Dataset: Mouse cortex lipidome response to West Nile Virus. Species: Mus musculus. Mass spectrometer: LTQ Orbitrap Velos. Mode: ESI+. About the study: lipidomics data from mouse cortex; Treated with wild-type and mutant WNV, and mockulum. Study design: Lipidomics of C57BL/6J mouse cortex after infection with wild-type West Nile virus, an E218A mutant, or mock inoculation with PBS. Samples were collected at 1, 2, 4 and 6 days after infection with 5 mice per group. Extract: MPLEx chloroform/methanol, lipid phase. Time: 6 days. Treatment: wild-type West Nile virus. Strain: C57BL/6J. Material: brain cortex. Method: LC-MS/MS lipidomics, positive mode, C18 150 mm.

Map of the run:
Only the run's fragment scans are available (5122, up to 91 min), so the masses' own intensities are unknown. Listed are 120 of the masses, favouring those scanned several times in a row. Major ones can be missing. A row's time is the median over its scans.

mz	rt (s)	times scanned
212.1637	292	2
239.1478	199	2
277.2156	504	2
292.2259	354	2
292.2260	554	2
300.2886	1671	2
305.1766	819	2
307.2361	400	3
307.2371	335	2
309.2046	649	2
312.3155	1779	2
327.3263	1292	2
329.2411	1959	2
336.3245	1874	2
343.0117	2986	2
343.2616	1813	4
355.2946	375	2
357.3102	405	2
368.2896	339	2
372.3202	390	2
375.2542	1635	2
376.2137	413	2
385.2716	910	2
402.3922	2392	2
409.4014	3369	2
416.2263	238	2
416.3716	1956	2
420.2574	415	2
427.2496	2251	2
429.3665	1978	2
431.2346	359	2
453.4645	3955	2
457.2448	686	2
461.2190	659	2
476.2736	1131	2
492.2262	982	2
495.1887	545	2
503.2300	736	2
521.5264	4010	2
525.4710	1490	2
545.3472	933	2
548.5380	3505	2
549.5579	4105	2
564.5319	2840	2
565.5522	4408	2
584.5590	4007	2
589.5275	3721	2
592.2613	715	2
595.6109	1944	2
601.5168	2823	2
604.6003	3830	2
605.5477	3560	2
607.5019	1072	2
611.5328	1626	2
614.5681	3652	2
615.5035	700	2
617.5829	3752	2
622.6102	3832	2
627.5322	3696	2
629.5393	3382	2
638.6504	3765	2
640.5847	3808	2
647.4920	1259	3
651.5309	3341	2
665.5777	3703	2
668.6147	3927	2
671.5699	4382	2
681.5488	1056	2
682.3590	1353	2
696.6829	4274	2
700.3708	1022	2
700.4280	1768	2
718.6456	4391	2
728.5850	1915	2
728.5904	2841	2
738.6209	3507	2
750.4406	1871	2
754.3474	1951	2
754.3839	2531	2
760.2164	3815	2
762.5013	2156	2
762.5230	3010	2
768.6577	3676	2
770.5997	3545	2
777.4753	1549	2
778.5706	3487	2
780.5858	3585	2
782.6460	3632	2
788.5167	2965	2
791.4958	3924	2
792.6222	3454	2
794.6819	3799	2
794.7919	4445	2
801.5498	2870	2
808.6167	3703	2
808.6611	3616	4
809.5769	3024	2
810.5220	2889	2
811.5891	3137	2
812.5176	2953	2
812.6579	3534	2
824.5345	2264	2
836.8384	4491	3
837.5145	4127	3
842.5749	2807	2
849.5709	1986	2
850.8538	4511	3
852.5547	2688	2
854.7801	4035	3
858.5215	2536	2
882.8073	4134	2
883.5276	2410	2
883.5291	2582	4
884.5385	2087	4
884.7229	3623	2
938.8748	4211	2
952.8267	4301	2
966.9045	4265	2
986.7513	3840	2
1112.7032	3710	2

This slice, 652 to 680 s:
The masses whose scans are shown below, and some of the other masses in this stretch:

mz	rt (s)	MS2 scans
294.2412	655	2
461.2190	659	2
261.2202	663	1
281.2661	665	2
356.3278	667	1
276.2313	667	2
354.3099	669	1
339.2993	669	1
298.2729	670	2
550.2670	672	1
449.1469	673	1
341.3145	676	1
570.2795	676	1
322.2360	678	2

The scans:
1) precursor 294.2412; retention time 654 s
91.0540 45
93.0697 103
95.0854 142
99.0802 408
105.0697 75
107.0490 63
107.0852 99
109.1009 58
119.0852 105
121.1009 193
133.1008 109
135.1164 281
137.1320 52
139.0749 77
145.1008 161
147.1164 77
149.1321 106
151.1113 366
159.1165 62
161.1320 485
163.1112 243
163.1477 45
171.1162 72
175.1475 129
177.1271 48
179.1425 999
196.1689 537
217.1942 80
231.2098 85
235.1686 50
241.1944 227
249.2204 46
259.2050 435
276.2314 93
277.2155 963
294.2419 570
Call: Ion formula C18H32NO2+; adduct and structure open.
Fragment ions:
- m/z 91.0540 C7H7+
- m/z 93.0697 C7H9+
- m/z 95.0854 C7H11+
- m/z 99.0802 C6H11O+
- m/z 105.0697 C8H9+
- m/z 107.0490 C7H7O+
- m/z 107.0852 C8H11+
- m/z 109.1009 C8H13+
- m/z 119.0852 C9H11+
- m/z 121.1009 C9H13+
- m/z 133.1008 C10H13+
- m/z 135.1164 C10H15+
- m/z 137.1320 C10H17+
- m/z 139.0749 C8H11O2+
- m/z 145.1008 C11H13+
- m/z 147.1164 C11H15+
- m/z 149.1321 C11H17+
- m/z 151.1113 C10H15O+
- m/z 159.1165 C12H15+
- m/z 161.1320 C12H17+
- m/z 163.1112 C11H15O+
- m/z 163.1477 C12H19+
- m/z 175.1475 C13H19+
- m/z 177.1271 C12H17O+
- m/z 179.1425 C12H19O+
- m/z 196.1689 C12H22NO+
- m/z 217.1942 C16H25+
- m/z 231.2098 C17H27+
- m/z 235.1686 C15H23O2+
- m/z 241.1944 C18H25+
- m/z 249.2204 C17H29O+
- m/z 259.2050 C18H27O+
- m/z 276.2314 C18H30NO+
- m/z 277.2155 C18H29O2+
- m/z 294.2419 precursor

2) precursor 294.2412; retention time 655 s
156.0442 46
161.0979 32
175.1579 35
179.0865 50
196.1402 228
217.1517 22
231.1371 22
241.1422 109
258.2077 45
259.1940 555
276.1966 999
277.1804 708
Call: Ion formula C18H32NO2+; adduct and structure open. This scan alone may not settle the call. Much of the strong signal is not assigned to this ion.

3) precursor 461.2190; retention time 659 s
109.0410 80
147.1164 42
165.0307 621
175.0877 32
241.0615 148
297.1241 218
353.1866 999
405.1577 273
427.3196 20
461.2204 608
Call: Losses from the precursor: C4H8 to 405.1577. Tentative formulas, best first: C22H39O6P2+, score 0.41.

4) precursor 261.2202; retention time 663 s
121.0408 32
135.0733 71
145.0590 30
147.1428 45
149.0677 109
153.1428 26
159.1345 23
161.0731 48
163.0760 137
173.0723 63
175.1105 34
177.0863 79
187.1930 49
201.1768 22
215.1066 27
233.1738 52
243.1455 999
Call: Ion formula probably C18H29O+. This scan alone may not settle the call. Much of the strong signal is not assigned to this ion.

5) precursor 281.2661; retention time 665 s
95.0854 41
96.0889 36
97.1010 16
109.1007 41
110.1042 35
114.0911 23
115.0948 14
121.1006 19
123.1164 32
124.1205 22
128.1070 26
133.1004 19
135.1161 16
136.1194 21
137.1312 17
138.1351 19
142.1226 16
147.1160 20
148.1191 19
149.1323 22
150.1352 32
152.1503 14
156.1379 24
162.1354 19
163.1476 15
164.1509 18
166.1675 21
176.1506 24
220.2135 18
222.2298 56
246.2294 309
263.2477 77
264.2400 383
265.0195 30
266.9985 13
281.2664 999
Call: Ion formula C18H34NO+; adduct and structure open. The selected precursor is its M+1 isotope peak.

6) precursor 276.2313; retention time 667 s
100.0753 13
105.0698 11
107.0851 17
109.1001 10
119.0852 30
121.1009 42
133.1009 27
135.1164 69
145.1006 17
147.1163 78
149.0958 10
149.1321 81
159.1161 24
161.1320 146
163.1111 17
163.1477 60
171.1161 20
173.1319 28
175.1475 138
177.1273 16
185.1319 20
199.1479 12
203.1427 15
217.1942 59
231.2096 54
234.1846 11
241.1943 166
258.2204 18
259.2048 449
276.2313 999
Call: Ion formula C18H30NO+; adduct and structure open.
Fragment ions:
- m/z 119.0852 C9H11+
- m/z 121.1009 C9H13+
- m/z 133.1009 C10H13+
- m/z 135.1164 C10H15+
- m/z 147.1163 C11H15+
- m/z 149.1321 C11H17+
- m/z 159.1161 C12H15+
- m/z 161.1320 C12H17+
- m/z 163.1477 C12H19+
- m/z 173.1319 C13H17+
- m/z 175.1475 C13H19+
- m/z 217.1942 C16H25+
- m/z 231.2096 C17H27+
- m/z 241.1943 C18H25+
- m/z 258.2204 C18H28N+
- m/z 259.2048 C18H27O+
- m/z 276.2313 precursor

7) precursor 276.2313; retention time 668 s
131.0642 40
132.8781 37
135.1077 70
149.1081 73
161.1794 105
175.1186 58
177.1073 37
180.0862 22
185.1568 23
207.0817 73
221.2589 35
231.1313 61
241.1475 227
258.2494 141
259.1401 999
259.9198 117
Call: Ion formula C18H30NO+; adduct and structure open. This scan alone may not settle the call. Much of the strong signal is not assigned to this ion.

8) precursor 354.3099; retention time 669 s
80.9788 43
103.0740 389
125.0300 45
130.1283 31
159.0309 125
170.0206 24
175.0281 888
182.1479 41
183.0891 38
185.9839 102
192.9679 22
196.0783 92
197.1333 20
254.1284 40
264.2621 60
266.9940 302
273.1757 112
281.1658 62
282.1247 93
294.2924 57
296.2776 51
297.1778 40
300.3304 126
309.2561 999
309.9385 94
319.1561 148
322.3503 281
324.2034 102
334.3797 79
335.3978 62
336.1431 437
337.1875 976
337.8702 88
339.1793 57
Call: Ion formula probably C20H40N3O2+. This scan alone may not settle the call.

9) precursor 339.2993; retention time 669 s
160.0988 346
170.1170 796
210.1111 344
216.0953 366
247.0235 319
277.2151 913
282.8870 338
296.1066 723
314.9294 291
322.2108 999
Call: Ion formula probably C20H39N2O2+. This scan alone may not settle the call.

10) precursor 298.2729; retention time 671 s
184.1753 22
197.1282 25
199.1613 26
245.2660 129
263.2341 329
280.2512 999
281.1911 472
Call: Ion formula probably C18H36NO2+. This scan alone may not settle the call. Much of the strong signal is not assigned to this ion.

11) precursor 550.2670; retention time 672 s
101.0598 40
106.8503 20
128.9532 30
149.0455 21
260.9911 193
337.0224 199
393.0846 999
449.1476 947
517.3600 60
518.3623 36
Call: Tentative formulas, best first: C25H46NO8P2+, score 0.81. Top candidate: [M+H]+ of C25H45NO8P2. Assuming C25H46NO8P2+: assigned ions: 449.1476 C19H31O8P2+, 393.0846 C15H23O8P2+, 337.0224 C11H15O8P2+, 260.9911 C5H11O8P2+.

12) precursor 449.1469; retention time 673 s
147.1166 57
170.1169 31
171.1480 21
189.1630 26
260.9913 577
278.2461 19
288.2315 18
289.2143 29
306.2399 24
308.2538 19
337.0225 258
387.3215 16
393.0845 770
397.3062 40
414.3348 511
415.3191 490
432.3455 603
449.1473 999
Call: Losses from the precursor: C4H8 to 393.0845. By mass alone: 147.1166 C11H15+.

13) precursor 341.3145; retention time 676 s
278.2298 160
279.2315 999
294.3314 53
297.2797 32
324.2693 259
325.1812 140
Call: Ion formula probably C20H41N2O2+. Much of the strong signal is not assigned to this ion.

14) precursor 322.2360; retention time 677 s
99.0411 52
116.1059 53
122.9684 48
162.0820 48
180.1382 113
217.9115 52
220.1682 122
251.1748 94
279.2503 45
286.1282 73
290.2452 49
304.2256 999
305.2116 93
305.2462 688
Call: Ion formula C19H32NO3+; adduct and structure open.
Fragment ions:
- m/z 180.1382 C11H18NO+
- m/z 220.1682 C14H22NO+
- m/z 304.2256 C19H30NO2+
- m/z 305.2116 C19H29O3+

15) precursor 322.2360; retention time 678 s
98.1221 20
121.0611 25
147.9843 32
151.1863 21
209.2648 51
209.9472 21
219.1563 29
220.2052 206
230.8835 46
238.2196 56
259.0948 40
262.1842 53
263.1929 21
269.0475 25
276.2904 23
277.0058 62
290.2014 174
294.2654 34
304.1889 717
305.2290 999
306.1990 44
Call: Ion formula probably C19H32NO3+. Much of the strong signal is not assigned to this ion.

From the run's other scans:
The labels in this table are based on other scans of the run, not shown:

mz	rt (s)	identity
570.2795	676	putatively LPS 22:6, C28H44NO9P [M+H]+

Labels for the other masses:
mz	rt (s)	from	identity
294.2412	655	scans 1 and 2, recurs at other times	C18H32NO2+ (perhaps background, or a peak's tail)
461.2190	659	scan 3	unknown
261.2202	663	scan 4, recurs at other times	tentatively C18H29O+ (the spectrum may be mixed) (perhaps background, or a peak's tail)
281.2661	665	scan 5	perhaps an isotope peak of C18H34NO+
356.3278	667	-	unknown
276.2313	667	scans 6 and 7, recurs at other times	C18H30NO+ (perhaps background, or a peak's tail)
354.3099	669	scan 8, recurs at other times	tentatively C20H40N3O2+ (perhaps background, or a peak's tail)
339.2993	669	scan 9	tentatively C20H39N2O2+
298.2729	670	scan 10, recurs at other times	tentatively C18H36NO2+ (the spectrum may be mixed) (perhaps background, or a peak's tail)
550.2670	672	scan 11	unknown
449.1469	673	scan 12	unknown
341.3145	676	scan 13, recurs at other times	tentatively C20H41N2O2+ (the spectrum may be mixed) (perhaps background, or a peak's tail)
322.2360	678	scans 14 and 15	C19H32NO3+